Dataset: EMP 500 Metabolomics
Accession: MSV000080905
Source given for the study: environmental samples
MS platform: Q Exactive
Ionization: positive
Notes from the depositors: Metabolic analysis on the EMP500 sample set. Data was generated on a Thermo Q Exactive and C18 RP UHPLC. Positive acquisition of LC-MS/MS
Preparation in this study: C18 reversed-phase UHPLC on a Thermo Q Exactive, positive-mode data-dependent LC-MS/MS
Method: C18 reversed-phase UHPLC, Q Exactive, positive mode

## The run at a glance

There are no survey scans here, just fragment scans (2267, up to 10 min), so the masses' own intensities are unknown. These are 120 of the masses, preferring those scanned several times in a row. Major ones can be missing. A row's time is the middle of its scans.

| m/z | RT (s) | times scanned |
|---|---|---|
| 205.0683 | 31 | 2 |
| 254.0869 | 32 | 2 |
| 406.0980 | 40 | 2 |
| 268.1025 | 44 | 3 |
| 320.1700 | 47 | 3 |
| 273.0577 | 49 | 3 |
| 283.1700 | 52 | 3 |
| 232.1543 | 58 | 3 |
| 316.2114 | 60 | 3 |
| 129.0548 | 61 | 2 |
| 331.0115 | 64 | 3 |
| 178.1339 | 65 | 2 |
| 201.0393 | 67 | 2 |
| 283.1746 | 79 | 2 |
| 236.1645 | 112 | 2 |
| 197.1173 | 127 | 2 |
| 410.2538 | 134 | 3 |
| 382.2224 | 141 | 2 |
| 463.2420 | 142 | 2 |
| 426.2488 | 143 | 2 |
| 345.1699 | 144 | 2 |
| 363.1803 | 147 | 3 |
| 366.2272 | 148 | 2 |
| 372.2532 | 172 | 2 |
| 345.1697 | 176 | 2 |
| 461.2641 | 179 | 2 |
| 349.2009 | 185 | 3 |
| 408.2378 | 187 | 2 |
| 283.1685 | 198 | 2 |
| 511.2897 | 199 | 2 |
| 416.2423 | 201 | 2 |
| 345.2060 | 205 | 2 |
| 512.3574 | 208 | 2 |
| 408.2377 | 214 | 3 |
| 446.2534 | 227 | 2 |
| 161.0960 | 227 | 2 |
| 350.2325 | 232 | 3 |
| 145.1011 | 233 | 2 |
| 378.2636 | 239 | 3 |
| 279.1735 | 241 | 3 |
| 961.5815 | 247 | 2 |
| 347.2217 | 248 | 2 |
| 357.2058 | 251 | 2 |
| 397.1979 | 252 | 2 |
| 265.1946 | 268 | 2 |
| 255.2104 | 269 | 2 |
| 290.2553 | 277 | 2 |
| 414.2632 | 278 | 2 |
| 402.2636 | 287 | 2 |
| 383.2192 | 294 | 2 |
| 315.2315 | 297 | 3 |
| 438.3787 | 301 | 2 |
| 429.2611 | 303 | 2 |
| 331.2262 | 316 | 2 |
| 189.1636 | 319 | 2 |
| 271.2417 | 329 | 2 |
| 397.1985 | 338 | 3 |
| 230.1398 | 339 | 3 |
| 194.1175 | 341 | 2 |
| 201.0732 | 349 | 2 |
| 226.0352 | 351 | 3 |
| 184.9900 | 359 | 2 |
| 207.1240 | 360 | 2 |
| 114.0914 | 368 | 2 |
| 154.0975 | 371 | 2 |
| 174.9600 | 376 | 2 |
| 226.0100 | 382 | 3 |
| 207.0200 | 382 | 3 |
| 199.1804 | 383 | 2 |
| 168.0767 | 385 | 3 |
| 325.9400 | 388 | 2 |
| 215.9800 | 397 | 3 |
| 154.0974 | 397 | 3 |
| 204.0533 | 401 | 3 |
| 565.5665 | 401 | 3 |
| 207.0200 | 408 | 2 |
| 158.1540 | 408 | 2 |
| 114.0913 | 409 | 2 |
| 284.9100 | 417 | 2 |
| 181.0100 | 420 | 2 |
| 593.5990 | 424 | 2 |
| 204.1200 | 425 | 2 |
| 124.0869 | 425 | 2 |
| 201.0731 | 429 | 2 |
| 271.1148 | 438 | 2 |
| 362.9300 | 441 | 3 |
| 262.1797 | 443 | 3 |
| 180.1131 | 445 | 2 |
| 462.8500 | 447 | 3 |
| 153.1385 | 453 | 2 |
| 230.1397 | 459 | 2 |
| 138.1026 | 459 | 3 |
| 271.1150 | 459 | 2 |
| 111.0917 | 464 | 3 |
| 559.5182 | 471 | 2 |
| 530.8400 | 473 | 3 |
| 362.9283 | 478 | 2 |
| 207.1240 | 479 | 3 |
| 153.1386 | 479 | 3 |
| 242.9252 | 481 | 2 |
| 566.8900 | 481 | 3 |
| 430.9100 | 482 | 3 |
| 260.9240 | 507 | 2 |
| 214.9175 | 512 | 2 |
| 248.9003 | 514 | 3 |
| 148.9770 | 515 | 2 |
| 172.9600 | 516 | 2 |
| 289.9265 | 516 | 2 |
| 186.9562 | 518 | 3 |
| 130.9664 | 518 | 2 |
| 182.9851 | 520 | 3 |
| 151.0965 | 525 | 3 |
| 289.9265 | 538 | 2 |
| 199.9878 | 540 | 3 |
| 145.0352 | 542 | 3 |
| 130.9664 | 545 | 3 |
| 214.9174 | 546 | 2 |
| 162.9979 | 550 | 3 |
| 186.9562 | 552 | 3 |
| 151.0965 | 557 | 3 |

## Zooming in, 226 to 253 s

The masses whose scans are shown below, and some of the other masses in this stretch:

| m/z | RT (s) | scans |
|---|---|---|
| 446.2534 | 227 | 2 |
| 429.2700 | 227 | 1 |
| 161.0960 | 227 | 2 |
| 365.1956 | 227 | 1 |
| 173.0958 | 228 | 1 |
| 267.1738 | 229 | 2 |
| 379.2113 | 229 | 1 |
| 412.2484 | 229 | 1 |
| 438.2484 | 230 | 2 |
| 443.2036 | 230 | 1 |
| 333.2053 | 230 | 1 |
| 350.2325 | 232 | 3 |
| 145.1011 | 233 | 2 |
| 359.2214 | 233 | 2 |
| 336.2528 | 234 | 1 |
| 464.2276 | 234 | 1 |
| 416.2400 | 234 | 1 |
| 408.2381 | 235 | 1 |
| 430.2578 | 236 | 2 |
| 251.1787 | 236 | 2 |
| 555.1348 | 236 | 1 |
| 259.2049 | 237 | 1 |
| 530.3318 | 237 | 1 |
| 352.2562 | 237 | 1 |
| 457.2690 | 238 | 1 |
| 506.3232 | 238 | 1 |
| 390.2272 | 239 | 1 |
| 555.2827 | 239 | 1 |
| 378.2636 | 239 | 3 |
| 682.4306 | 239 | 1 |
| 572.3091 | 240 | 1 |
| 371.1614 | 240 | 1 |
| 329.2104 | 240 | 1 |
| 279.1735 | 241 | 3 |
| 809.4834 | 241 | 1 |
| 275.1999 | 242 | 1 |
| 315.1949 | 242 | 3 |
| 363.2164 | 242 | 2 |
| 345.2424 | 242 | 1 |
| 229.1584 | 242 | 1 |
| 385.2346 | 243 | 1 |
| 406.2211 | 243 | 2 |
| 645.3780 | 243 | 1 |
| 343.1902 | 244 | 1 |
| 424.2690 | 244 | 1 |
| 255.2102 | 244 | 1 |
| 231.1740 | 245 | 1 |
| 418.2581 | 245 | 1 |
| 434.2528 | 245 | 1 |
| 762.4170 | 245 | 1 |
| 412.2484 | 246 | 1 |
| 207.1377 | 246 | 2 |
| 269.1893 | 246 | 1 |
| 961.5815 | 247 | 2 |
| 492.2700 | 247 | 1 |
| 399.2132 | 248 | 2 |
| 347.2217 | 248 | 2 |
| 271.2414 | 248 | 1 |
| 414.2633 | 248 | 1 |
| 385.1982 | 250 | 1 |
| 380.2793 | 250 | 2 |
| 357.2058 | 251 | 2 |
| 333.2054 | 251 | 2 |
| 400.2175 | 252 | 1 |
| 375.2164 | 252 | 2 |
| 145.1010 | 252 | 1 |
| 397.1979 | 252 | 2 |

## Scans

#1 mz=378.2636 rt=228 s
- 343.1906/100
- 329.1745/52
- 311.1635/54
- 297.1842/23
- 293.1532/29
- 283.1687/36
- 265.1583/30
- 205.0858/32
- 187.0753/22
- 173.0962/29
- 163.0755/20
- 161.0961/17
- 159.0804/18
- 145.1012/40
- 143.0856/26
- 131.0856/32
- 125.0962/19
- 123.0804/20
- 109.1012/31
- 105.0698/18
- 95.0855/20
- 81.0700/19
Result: C22H36NO4+; most likely C22H32O4 as [M+NH4]+. No structure assigned.
Chance of each structure for C22H32O4 [M+NH4]+: Iloprost, CC#CCC(C)C(O)C=CC1C(O)CC2CC(=CCCCC(=O)O)CC21 (0.14); none of these (0.86)
Annotated peaks: 297.1842 C20H25O2+; 283.1687 C19H23O2+; 265.1583 C19H21O+; 205.0858 C12H13O3+ loss of C10H23NO; 187.0753 C12H11O2+; 173.0962 C12H13O+; 163.0755 C10H11O2+; 161.0961 C11H13O+; 159.0804 C11H11O+; 145.1012 C11H13+; 143.0856 C11H11+; 131.0856 C10H11+; 125.0962 C8H13O+; 123.0804 C8H11O+; 109.1012 C8H13+; 105.0698 C8H9+; 95.0855 C7H11+; 81.0700 C6H9+

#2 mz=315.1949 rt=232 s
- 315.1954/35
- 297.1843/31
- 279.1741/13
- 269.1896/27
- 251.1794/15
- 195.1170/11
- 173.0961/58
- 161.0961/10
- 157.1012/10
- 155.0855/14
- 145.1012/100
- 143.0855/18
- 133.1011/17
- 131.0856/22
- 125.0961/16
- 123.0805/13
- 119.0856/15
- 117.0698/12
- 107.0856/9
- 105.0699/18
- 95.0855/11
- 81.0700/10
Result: Ion formula C20H27O3+; adduct and structure open.
Annotated peaks: 315.1954 C20H27O3+ (precursor); 297.1843 C20H25O2+ loss of H2O; 279.1741 C20H23O+ loss of 2 H2O; 269.1896 C19H25O+ loss of CH2O2; 251.1794 C19H23+ loss of CH2O2 + H2O; 195.1170 C15H15+ loss of C5H12O3; 173.0961 C12H13O+ loss of C8H14O2; 161.0961 C11H13O+ loss of C9H14O2; 157.1012 C12H13+ loss of C8H14O3; 155.0855 C12H11+ loss of C8H16O3; 145.1012 C11H13+ loss of C9H14O3; 143.0855 C11H11+ loss of C9H16O3; 133.1011 C10H13+ loss of C10H14O3; 131.0856 C10H11+ loss of C10H16O3; 125.0961 C8H13O+ loss of C12H14O2; 123.0805 C8H11O+ loss of C12H16O2; 119.0856 C9H11+ loss of C11H16O3; 117.0698 C9H9+ loss of C11H18O3; 107.0856 C8H11+; 105.0699 C8H9+; 95.0855 C7H11+; 81.0700 C6H9+

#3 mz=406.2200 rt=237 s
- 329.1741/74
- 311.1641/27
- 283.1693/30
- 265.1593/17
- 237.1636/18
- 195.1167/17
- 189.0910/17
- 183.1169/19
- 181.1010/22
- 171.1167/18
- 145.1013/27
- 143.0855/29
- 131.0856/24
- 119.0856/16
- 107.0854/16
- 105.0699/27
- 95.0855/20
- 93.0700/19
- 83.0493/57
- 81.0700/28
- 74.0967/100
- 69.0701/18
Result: Best ion formula, uncertain: C22H32NO6+. Another ion of the same compound would help confirm this.
Annotated peaks: 329.1741 C20H25O4+ loss of C2H7NO2; 311.1641 C20H23O3+; 283.1693 C19H23O2+ loss of C3H9NO4; 265.1593 C19H21O+; 237.1636 C18H21+ loss of C4H11NO6; 195.1167 C15H15+; 189.0910 C12H13O2+; 183.1169 C14H15+; 181.1010 C14H13+; 171.1167 C13H15+; 145.1013 C11H13+; 143.0855 C11H11+; 131.0856 C10H11+; 119.0856 C9H11+; 107.0854 C8H11+; 105.0699 C8H9+; 95.0855 C7H11+; 93.0700 C7H9+; 83.0493 C5H7O+; 81.0700 C6H9+; 74.0967 C4H12N+; 69.0701 C5H9+

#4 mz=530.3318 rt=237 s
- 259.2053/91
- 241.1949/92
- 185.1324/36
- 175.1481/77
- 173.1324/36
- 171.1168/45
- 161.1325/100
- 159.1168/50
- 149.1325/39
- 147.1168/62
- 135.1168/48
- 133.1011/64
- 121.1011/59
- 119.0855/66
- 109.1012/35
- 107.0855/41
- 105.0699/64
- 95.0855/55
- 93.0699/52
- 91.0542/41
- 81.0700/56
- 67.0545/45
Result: C27H48NO9+; most likely C27H44O9 as [M+NH4]+. No structure assigned.
Annotated peaks: 259.2053 C18H27O+; 241.1949 C18H25+; 185.1324 C14H17+; 175.1481 C13H19+; 173.1324 C13H17+; 171.1168 C13H15+; 161.1325 C12H17+; 159.1168 C12H15+; 149.1325 C11H17+; 147.1168 C11H15+; 135.1168 C10H15+; 133.1011 C10H13+; 121.1011 C9H13+; 119.0855 C9H11+; 109.1012 C8H13+; 107.0855 C8H11+; 105.0699 C8H9+; 95.0855 C7H11+; 93.0699 C7H9+; 91.0542 C7H7+; 81.0700 C6H9+; 67.0545 C5H7+

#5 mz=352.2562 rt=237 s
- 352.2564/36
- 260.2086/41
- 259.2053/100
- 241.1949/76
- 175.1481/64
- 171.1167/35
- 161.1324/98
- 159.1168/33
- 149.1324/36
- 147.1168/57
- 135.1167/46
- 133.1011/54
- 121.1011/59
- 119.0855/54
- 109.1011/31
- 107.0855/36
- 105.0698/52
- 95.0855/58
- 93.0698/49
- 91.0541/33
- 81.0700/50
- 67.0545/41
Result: Small ions: 149.1324 C11H17+, 147.1168 C11H15+, 135.1167 C10H15+, 133.1011 C10H13+, 121.1011 C9H13+, 119.0855 C9H11+, 109.1011 C8H13+, 107.0855 C8H11+, 105.0698 C8H9+, 95.0855 C7H11+, 93.0698 C7H9+, 91.0541 C7H7+, 81.0700 C6H9+, 67.0545 C5H7+. No formula scored well. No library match.

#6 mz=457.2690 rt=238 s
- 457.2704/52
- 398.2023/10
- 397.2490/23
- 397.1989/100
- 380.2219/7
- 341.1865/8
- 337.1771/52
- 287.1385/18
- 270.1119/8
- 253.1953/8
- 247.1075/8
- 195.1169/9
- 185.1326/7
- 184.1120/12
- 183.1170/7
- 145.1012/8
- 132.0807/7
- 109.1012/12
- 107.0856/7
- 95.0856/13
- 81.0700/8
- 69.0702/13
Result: Best ion formula, uncertain: C26H37N2O5+.
Chance of each structure for C26H38N2O6 [M+H-H2O]+: CC(=O)ON=C(C)C1C(C[N+](=O)[O-])CC2C3CC=C4CC(OC(C)=O)CCC4(C)C3CCC21C (0.19); none of these (0.81)
Annotated peaks: 457.2704 C26H37N2O5+ (precursor); 397.2490 C24H33N2O3+ loss of C2H4O2; 397.1989 C24H29O5+ loss of C2H8N2; 380.2219 C24H30NO3+ loss of C2H7NO2; 341.1865 C20H25N2O3+ loss of C6H12O2; 337.1771 C17H25N2O5+ loss of C9H12; 287.1385 C16H19N2O3+ loss of C10H18O2; 270.1119 C16H16NO3+ loss of C10H21NO2; 253.1953 C19H25+; 247.1075 C13H15N2O3+; 195.1169 C15H15+; 185.1326 C14H17+; 184.1120 C13H14N+; 183.1170 C14H15+; 145.1012 C11H13+; 132.0807 C9H10N+; 109.1012 C8H13+; 107.0856 C8H11+; 95.0856 C7H11+; 81.0700 C6H9+; 69.0702 C5H9+

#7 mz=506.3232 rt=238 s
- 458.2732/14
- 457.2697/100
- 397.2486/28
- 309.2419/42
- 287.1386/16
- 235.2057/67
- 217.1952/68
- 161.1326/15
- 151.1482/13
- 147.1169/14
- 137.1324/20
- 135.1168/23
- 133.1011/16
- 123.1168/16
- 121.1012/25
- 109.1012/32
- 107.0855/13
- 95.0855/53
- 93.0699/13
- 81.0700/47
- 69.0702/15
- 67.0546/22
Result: Best ion formula, uncertain: C25H49NO7P+.
Annotated peaks: 457.2697 C24H42O6P+; 397.2486 C22H38O4P+; 309.2419 C19H33O3+ loss of C6H16NO4P; 235.2057 C16H27O+; 217.1952 C16H25+; 161.1326 C12H17+; 151.1482 C11H19+; 147.1169 C11H15+; 137.1324 C10H17+; 135.1168 C10H15+; 133.1011 C10H13+; 123.1168 C9H15+; 121.1012 C9H13+; 109.1012 C8H13+; 107.0855 C8H11+; 95.0855 C7H11+; 93.0699 C7H9+; 81.0700 C6H9+; 69.0702 C5H9+; 67.0546 C5H7+

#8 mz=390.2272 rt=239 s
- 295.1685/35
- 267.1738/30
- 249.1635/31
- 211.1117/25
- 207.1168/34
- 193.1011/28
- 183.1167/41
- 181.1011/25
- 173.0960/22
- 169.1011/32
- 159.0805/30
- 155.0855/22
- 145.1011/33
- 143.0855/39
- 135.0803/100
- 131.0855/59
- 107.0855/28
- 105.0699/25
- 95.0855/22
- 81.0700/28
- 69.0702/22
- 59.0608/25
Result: C22H32NO5+; most likely C22H28O5 as [M+NH4]+. No structure assigned.
Annotated peaks: 295.1685 C20H23O2+; 267.1738 C19H23O+ loss of C3H9NO4; 249.1635 C19H21+; 211.1117 C15H15O+ loss of C7H17NO4; 207.1168 C16H15+; 193.1011 C15H13+; 183.1167 C14H15+; 181.1011 C14H13+; 173.0960 C12H13O+; 169.1011 C13H13+; 159.0805 C11H11O+; 155.0855 C12H11+; 145.1011 C11H13+; 143.0855 C11H11+; 135.0803 C9H11O+; 131.0855 C10H11+; 107.0855 C8H11+; 105.0699 C8H9+; 95.0855 C7H11+; 81.0700 C6H9+; 69.0702 C5H9+

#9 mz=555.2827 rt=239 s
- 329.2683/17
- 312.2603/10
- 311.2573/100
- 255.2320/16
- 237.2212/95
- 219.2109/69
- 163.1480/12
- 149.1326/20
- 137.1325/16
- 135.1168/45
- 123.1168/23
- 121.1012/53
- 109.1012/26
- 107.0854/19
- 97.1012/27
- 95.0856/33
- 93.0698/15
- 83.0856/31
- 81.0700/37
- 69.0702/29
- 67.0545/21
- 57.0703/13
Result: C25H47O11S+; most likely C25H46O11S as [M+H]+. No structure assigned. Likely class: Glycerolipids.
Annotated peaks: 329.2683 C19H37O4+; 311.2573 C19H35O3+; 255.2320 C16H31O2+; 237.2212 C16H29O+; 219.2109 C16H27+; 163.1480 C12H19+; 149.1326 C11H17+; 137.1325 C10H17+; 135.1168 C10H15+; 123.1168 C9H15+; 121.1012 C9H13+; 109.1012 C8H13+; 107.0854 C8H11+; 97.1012 C7H13+; 95.0856 C7H11+; 93.0698 C7H9+; 83.0856 C6H11+; 81.0700 C6H9+; 69.0702 C5H9+; 67.0545 C5H7+; 57.0703 C4H9+

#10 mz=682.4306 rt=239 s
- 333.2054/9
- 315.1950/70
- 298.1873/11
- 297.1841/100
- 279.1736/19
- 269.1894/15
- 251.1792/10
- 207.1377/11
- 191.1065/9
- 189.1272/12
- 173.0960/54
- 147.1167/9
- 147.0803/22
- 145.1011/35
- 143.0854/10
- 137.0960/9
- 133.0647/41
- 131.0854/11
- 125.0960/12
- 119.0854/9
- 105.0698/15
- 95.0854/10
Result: Best ion formula, uncertain: C40H60NO8+. Another ion of the same compound would help confirm this.
Annotated peaks: 333.2054 C20H29O4+; 315.1950 C20H27O3+; 297.1841 C20H25O2+; 279.1736 C20H23O+; 269.1894 C19H25O+; 251.1792 C19H23+; 207.1377 C13H19O2+; 191.1065 C12H15O2+; 189.1272 C13H17O+; 173.0960 C12H13O+; 147.1167 C11H15+; 147.0803 C10H11O+; 145.1011 C11H13+; 143.0854 C11H11+; 137.0960 C9H13O+; 133.0647 C9H9O+; 131.0854 C10H11+; 125.0960 C8H13O+; 119.0854 C9H11+; 105.0698 C8H9+; 95.0854 C7H11+

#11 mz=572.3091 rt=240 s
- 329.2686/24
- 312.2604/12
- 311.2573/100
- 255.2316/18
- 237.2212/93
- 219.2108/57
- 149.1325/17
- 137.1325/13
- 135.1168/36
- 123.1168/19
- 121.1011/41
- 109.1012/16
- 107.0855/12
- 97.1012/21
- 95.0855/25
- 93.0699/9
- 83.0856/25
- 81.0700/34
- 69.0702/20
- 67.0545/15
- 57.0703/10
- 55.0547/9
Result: Comes out with scan 9, and the two masses fit one molecule, C25H46O11S, as [M+H]+ there and [M+NH4]+ here. Likely the lipid SQMG 16:1 (C25H46O11S, [M+NH4]+).
Annotated peaks: 329.2686 C19H37O4+; 311.2573 C19H35O3+; 255.2316 C16H31O2+; 237.2212 C16H29O+; 219.2108 C16H27+; 149.1325 C11H17+; 137.1325 C10H17+; 135.1168 C10H15+; 123.1168 C9H15+; 121.1011 C9H13+; 109.1012 C8H13+; 107.0855 C8H11+; 97.1012 C7H13+; 95.0855 C7H11+; 93.0699 C7H9+; 83.0856 C6H11+; 81.0700 C6H9+; 69.0702 C5H9+; 67.0545 C5H7+; 57.0703 C4H9+; 55.0547 C4H7+

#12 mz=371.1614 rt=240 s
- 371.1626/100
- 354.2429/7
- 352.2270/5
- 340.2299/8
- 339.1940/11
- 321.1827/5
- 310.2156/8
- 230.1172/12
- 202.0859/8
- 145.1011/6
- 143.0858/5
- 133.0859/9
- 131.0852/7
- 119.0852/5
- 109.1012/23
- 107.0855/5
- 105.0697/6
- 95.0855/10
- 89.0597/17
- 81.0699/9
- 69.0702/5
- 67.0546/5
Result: C20H28KO4+; most likely C20H28O4 as [M+K]+. No structure assigned.
Annotated peaks: 371.1626 C20H28KO4+ (precursor); 145.1011 C11H13+; 143.0858 C11H11+; 131.0852 C10H11+; 119.0852 C9H11+; 109.1012 C8H13+; 107.0855 C8H11+; 105.0697 C8H9+; 95.0855 C7H11+; 81.0699 C6H9+; 69.0702 C5H9+; 67.0546 C5H7+

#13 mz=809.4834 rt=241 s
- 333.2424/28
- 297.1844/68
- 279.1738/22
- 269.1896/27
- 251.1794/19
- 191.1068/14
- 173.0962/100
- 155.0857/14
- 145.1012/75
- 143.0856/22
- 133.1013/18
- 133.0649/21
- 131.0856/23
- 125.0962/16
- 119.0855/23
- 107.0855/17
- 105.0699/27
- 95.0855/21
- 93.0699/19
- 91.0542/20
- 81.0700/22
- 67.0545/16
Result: Small ions: 155.0857 C12H11+, 145.1012 C11H13+, 143.0856 C11H11+, 133.1013 C10H13+, 131.0856 C10H11+, 119.0855 C9H11+, 107.0855 C8H11+, 105.0699 C8H9+, 95.0855 C7H11+, 93.0699 C7H9+, 91.0542 C7H7+, 81.0700 C6H9+, 67.0545 C5H7+. No formula scored well. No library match.

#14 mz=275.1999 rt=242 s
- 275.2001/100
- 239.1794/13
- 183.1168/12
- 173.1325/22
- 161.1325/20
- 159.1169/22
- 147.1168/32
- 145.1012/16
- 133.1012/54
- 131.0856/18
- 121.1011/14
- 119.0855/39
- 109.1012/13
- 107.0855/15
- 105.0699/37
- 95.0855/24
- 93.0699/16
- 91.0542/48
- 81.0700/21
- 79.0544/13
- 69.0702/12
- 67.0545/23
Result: Ion formula C18H27O2+; adduct and structure open. Likely class: Fatty Acyls.
Annotated peaks: 275.2001 C18H27O2+ (precursor); 239.1794 C18H23+ loss of 2 H2O; 173.1325 C13H17+ loss of C5H10O2; 161.1325 C12H17+ loss of C6H10O2; 159.1169 C12H15+ loss of C6H12O2; 147.1168 C11H15+ loss of C7H12O2; 145.1012 C11H13+ loss of C7H14O2; 133.1012 C10H13+ loss of C8H14O2; 131.0856 C10H11+ loss of C8H16O2; 121.1011 C9H13+ loss of C9H14O2; 119.0855 C9H11+ loss of C9H16O2; 109.1012 C8H13+ loss of C10H14O2; 107.0855 C8H11+ loss of C10H16O2; 105.0699 C8H9+ loss of C10H18O2; 95.0855 C7H11+ loss of C11H16O2; 93.0699 C7H9+ loss of C11H18O2; 91.0542 C7H7+ loss of C11H20O2; 81.0700 C6H9+ loss of C12H18O2; 79.0544 C6H7+ loss of C12H20O2; 69.0702 C5H9+; 67.0545 C5H7+

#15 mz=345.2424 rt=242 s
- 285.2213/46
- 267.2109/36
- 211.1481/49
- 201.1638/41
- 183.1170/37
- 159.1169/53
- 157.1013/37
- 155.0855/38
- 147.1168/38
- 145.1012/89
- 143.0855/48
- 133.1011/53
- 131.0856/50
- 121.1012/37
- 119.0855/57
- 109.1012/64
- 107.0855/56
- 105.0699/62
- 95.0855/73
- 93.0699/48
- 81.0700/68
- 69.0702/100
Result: Ion formula C22H33O3+; adduct and structure open.
Annotated peaks: 285.2213 C20H29O+ loss of C2H4O2; 267.2109 C20H27+ loss of C2H6O3; 211.1481 C16H19+ loss of C6H14O3; 201.1638 C15H21+ loss of C7H12O3; 183.1170 C14H15+ loss of C8H18O3; 159.1169 C12H15+ loss of C10H18O3; 157.1013 C12H13+ loss of C10H20O3; 155.0855 C12H11+ loss of C10H22O3; 147.1168 C11H15+ loss of C11H18O3; 145.1012 C11H13+; 143.0855 C11H11+; 133.1011 C10H13+; 131.0856 C10H11+; 121.1012 C9H13+; 119.0855 C9H11+; 109.1012 C8H13+; 107.0855 C8H11+; 105.0699 C8H9+; 95.0855 C7H11+; 93.0699 C7H9+; 81.0700 C6H9+; 69.0702 C5H9+

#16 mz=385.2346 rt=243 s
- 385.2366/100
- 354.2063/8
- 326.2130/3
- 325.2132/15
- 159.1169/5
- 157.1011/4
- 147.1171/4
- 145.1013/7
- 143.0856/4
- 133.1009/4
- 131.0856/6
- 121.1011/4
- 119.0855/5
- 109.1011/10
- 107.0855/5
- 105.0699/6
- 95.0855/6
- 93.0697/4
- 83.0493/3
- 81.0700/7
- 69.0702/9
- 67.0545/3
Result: Best ion formula, uncertain: C22H34NaO4+.
Annotated peaks: 385.2366 C22H34NaO4+ (precursor); 325.2132 C20H30NaO2+ loss of C2H4O2; 159.1169 C12H15+; 157.1011 C12H13+; 147.1171 C11H15+; 145.1013 C11H13+; 143.0856 C11H11+; 133.1009 C10H13+; 131.0856 C10H11+; 121.1011 C9H13+; 119.0855 C9H11+; 109.1011 C8H13+; 107.0855 C8H11+; 105.0699 C8H9+; 95.0855 C7H11+; 93.0697 C7H9+; 83.0493 C5H7O+; 81.0700 C6H9+; 69.0702 C5H9+; 67.0545 C5H7+

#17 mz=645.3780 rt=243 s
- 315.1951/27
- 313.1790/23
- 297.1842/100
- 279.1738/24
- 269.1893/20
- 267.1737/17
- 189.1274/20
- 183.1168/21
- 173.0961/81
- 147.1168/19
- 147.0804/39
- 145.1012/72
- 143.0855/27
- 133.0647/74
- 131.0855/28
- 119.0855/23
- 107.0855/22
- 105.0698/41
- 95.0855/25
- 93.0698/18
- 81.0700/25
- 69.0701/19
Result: Candidate ion formulas, none certain: C40H53O7+ 0.51. The first would be C40H52O7 as [M+H]+. If C40H53O7+: assigned ions: 315.1951 C20H27O3+, 313.1790 C20H25O3+, 297.1842 C20H25O2+, 279.1738 C20H23O+, 269.1893 C19H25O+, 267.1737 C19H23O+, 189.1274 C13H17O+, 183.1168 C14H15+, 173.0961 C12H13O+, 147.1168 C11H15+, 147.0804 C10H11O+, 145.1012 C11H13+, 143.0855 C11H11+, 133.0647 C9H9O+, 131.0855 C10H11+, 119.0855 C9H11+, 107.0855 C8H11+, 105.0698 C8H9+, 95.0855 C7H11+, 93.0698 C7H9+, 81.0700 C6H9+, 69.0701 C5H9+. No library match.

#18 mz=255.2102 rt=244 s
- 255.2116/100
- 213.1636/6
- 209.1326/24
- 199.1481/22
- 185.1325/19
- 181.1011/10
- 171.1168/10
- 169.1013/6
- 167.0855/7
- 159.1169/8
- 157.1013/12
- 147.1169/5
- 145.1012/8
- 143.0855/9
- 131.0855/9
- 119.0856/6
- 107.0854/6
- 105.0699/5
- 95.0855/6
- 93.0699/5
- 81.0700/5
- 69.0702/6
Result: Ion formula C19H27+; adduct and structure open.
Annotated peaks: 255.2116 C19H27+ (precursor); 213.1636 C16H21+ loss of C3H6; 199.1481 C15H19+ loss of C4H8; 185.1325 C14H17+ loss of C5H10; 171.1168 C13H15+ loss of C6H12; 169.1013 C13H13+ loss of C6H14; 159.1169 C12H15+ loss of C7H12; 157.1013 C12H13+ loss of C7H14; 147.1169 C11H15+ loss of C8H12; 145.1012 C11H13+ loss of C8H14; 143.0855 C11H11+ loss of C8H16; 131.0855 C10H11+ loss of C9H16; 119.0856 C9H11+ loss of C10H16; 107.0854 C8H11+ loss of C11H16; 105.0699 C8H9+ loss of C11H18; 95.0855 C7H11+ loss of C12H16; 93.0699 C7H9+ loss of C12H18; 81.0700 C6H9+ loss of C13H18; 69.0702 C5H9+ loss of C14H18

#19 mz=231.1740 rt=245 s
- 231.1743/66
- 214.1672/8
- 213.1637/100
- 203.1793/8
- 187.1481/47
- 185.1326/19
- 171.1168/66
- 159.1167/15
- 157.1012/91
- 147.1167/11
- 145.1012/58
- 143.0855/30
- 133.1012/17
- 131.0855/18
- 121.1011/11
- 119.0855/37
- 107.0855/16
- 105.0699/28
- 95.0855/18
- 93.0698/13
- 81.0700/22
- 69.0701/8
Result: Ion formula C16H23O+; adduct and structure open.
Annotated peaks: 231.1743 C16H23O+ (precursor); 213.1637 C16H21+ loss of H2O; 203.1793 C15H23+ loss of CO; 187.1481 C14H19+ loss of C2H4O; 185.1326 C14H17+ loss of C2H6O; 171.1168 C13H15+ loss of C3H8O; 159.1167 C12H15+ loss of C4H8O; 157.1012 C12H13+ loss of C4H10O; 147.1167 C11H15+ loss of C5H8O; 145.1012 C11H13+ loss of C5H10O; 143.0855 C11H11+ loss of C5H12O; 133.1012 C10H13+ loss of C6H10O; 131.0855 C10H11+ loss of C6H12O; 121.1011 C9H13+ loss of C7H10O; 119.0855 C9H11+ loss of C7H12O; 107.0855 C8H11+ loss of C8H12O; 105.0699 C8H9+ loss of C8H14O; 95.0855 C7H11+ loss of C9H12O; 93.0698 C7H9+ loss of C9H14O; 81.0700 C6H9+ loss of C10H14O; 69.0701 C5H9+ loss of C11H14O

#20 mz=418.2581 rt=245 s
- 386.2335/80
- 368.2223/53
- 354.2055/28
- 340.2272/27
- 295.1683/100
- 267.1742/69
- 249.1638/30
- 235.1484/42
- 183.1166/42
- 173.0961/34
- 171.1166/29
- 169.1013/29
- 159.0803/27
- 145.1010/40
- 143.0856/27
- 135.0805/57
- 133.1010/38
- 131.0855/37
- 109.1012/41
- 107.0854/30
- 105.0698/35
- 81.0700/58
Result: Best ion formula, uncertain: C24H36NO5+.
Annotated peaks: 386.2335 C23H32NO4+ loss of CH4O; 368.2223 C23H30NO3+; 354.2055 C22H28NO3+; 340.2272 C22H30NO2+ loss of C2H6O3; 267.1742 C19H23O+ loss of C5H13NO4; 183.1166 C14H15+; 173.0961 C12H13O+; 171.1166 C13H15+; 169.1013 C13H13+; 159.0803 C11H11O+; 145.1010 C11H13+; 143.0856 C11H11+; 135.0805 C9H11O+; 133.1010 C10H13+; 131.0855 C10H11+; 109.1012 C8H13+; 107.0854 C8H11+; 105.0698 C8H9+; 81.0700 C6H9+

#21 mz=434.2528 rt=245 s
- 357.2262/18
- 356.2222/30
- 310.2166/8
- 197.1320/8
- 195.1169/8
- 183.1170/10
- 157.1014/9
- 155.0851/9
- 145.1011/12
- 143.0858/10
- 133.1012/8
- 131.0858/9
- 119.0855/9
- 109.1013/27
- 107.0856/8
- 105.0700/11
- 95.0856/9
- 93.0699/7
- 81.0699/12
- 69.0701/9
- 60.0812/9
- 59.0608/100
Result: Best ion formula, uncertain: C24H36NO6+.
Annotated peaks: 357.2262 C19H33O6+ loss of C5H3N; 356.2222 C22H30NO3+ loss of C2H6O3; 310.2166 C21H28NO+ loss of C3H8O5; 197.1320 C15H17+; 195.1169 C15H15+; 183.1170 C14H15+; 157.1014 C12H13+; 155.0851 C12H11+; 145.1011 C11H13+; 143.0858 C11H11+; 133.1012 C10H13+; 131.0858 C10H11+; 119.0855 C9H11+; 109.1013 C8H13+; 107.0856 C8H11+; 105.0700 C8H9+; 95.0856 C7H11+; 93.0699 C7H9+; 81.0699 C6H9+; 69.0701 C5H9+

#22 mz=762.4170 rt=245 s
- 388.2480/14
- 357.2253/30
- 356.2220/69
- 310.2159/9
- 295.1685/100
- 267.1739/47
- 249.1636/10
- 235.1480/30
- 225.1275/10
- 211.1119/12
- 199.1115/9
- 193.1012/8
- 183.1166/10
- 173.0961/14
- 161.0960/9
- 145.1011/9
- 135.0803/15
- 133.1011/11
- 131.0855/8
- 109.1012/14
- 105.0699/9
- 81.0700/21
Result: Small ions: 145.1011 C11H13+, 133.1011 C10H13+, 131.0855 C10H11+, 109.1012 C8H13+, 105.0699 C8H9+, 81.0700 C6H9+. No formula scored well. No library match.

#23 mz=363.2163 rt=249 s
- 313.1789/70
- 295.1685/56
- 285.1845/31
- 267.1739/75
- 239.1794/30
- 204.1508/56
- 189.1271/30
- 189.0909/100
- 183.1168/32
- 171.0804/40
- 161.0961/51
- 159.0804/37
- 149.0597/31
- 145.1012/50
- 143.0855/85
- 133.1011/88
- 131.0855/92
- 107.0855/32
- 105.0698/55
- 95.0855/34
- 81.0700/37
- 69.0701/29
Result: C21H31O5+; most likely C21H30O5 as [M+H]+. No structure assigned.
Annotated peaks: 313.1789 C20H25O3+; 295.1685 C20H23O2+; 285.1845 C19H25O2+ loss of C2H6O3; 267.1739 C19H23O+; 239.1794 C18H23+ loss of C3H8O5; 204.1508 C14H20O+•; 189.1271 C13H17O+ loss of C8H14O4; 189.0909 C12H13O2+ loss of C9H18O3; 183.1168 C14H15+ loss of C7H16O5; 171.0804 C12H11O+ loss of C9H20O4; 161.0961 C11H13O+; 159.0804 C11H11O+; 149.0597 C9H9O2+; 145.1012 C11H13+; 143.0855 C11H11+; 133.1011 C10H13+; 131.0855 C10H11+; 107.0855 C8H11+; 105.0698 C8H9+; 95.0855 C7H11+; 81.0700 C6H9+; 69.0701 C5H9+

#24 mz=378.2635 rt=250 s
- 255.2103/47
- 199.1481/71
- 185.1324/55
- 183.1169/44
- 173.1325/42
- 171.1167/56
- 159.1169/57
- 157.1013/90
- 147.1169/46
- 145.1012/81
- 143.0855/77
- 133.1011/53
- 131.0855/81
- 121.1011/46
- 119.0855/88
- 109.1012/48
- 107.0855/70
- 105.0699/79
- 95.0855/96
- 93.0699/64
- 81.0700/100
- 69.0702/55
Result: C22H36NO4+; most likely C22H32O4 as [M+NH4]+. No structure assigned.
Chance of each structure for C22H32O4 [M+NH4]+: Iloprost, CC#CCC(C)C(O)C=CC1C(O)CC2CC(=CCCCC(=O)O)CC21 (0.47); none of these (0.53)
Annotated peaks: 255.2103 C19H27+ loss of C3H9NO4; 199.1481 C15H19+ loss of C7H17NO4; 185.1324 C14H17+ loss of C8H19NO4; 183.1169 C14H15+; 173.1325 C13H17+; 171.1167 C13H15+; 159.1169 C12H15+; 157.1013 C12H13+; 147.1169 C11H15+; 145.1012 C11H13+; 143.0855 C11H11+; 133.1011 C10H13+; 131.0855 C10H11+; 121.1011 C9H13+; 119.0855 C9H11+; 109.1012 C8H13+; 107.0855 C8H11+; 105.0699 C8H9+; 95.0855 C7H11+; 93.0699 C7H9+; 81.0700 C6H9+; 69.0702 C5H9+

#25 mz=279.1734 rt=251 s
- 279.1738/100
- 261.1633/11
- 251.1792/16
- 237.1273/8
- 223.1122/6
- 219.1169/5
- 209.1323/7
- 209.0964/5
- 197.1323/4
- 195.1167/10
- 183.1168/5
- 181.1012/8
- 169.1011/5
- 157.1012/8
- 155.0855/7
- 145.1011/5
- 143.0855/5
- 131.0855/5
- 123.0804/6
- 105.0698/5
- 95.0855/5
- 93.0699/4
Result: Ion formula C20H23O+; adduct and structure open.
Annotated peaks: 279.1738 C20H23O+ (precursor); 261.1633 C20H21+ loss of H2O; 251.1792 C19H23+ loss of CO; 237.1273 C17H17O+ loss of C3H6; 223.1122 C16H15O+ loss of C4H8; 219.1169 C17H15+ loss of C3H8O; 209.1323 C16H17+ loss of C4H6O; 209.0964 C15H13O+ loss of C5H10; 197.1323 C15H17+ loss of C5H6O; 195.1167 C15H15+ loss of C5H8O; 183.1168 C14H15+ loss of C6H8O; 181.1012 C14H13+ loss of C6H10O; 169.1011 C13H13+ loss of C7H10O; 157.1012 C12H13+ loss of C8H10O; 155.0855 C12H11+ loss of C8H12O; 145.1011 C11H13+ loss of C9H10O; 143.0855 C11H11+ loss of C9H12O; 131.0855 C10H11+ loss of C10H12O; 123.0804 C8H11O+ loss of C12H12; 105.0698 C8H9+ loss of C12H14O; 95.0855 C7H11+ loss of C13H12O; 93.0699 C7H9+ loss of C13H14O

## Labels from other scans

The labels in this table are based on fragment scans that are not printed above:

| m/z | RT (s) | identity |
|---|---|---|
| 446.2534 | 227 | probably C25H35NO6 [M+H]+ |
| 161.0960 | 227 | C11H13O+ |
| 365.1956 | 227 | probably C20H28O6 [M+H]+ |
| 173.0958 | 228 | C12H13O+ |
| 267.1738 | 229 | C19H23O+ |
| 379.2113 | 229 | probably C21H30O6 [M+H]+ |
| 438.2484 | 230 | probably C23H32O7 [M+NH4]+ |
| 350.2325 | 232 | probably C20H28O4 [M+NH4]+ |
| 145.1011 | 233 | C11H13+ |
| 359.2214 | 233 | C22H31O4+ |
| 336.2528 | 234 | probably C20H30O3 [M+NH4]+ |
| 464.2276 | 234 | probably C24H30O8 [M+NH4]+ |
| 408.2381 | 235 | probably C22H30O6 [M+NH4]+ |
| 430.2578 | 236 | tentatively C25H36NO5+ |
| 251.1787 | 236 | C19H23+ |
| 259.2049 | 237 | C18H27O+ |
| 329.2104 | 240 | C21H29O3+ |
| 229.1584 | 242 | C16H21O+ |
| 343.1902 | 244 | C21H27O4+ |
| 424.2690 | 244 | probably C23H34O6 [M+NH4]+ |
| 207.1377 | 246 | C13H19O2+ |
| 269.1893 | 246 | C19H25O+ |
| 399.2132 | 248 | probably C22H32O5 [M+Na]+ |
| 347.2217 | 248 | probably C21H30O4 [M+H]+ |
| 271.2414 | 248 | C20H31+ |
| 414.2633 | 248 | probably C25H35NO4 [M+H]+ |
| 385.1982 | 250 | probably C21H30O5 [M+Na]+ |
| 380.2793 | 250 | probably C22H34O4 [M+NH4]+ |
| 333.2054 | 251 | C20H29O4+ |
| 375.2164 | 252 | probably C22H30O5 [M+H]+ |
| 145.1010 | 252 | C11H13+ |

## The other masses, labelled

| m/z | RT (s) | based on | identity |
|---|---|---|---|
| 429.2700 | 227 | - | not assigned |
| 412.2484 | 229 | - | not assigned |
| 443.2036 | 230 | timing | probably [M+Na]+ of the molecule that gives 438.2484 (C23H32O7) |
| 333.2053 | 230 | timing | probably [M+H]+ of the molecule that gives 350.2325 (C20H28O4) |
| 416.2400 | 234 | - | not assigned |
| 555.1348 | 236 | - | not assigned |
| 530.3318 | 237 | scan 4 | probably C27H44O9 [M+NH4]+ |
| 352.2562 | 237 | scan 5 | not assigned |
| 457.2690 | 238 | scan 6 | tentatively C26H37N2O5+ |
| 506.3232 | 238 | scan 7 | tentatively C25H49NO7P+ |
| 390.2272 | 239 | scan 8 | probably C22H28O5 [M+NH4]+ |
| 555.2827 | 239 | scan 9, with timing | probably [M+H]+ of the molecule that gives 572.3091 (likely SQMG 16:1) |
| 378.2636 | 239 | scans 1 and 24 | probably C22H32O4 [M+NH4]+ |
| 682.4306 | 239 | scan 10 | tentatively C40H60NO8+ |
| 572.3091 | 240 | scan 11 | likely SQMG 16:1, C25H46O11S [M+NH4]+ |
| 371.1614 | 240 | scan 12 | probably C20H28O4 [M+K]+ |
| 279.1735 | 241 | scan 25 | C20H23O+ |
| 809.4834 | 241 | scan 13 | not assigned |
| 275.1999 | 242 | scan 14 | C18H27O2+ |
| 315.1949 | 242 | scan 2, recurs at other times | C20H27O3+ (perhaps background, or a peak's tail) |
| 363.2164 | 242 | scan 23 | probably C21H30O5 [M+H]+ |
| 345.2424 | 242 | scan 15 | C22H33O3+ |
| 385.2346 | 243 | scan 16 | tentatively C22H34NaO4+ |
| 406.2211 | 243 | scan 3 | tentatively C22H32NO6+ |
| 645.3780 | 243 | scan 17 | not assigned |
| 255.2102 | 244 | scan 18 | C19H27+ |
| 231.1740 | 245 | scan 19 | C16H23O+ |
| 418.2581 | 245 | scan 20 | tentatively C24H36NO5+ |
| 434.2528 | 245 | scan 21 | tentatively C24H36NO6+ |
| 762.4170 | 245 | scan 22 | not assigned |
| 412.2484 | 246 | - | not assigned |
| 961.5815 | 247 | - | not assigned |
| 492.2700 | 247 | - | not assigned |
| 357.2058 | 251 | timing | probably [M+H-H2O]+ of the molecule that gives 375.2164 (C22H30O5) |
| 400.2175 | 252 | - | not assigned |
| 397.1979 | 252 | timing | probably [M+Na]+ of the molecule that gives 375.2164 (C22H30O5) |

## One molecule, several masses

- At 230 s, 2 masses probably come from one molecule, C23H32O7: 438.2484 [M+NH4]+ and 443.2036 [M+Na]+.
- At 232 s, 2 masses probably come from one molecule, C20H28O4: 350.2325 [M+NH4]+ and 333.2053 [M+H]+.
- At 240 s, 2 masses probably come from one molecule, likely SQMG 16:1 (C25H46O11S): 572.3091 [M+NH4]+ and 555.2827 [M+H]+.
- At 252 s, 3 masses probably come from one molecule, C22H30O5: 375.2164 [M+H]+, 397.1979 [M+Na]+ and 357.2058 [M+H-H2O]+.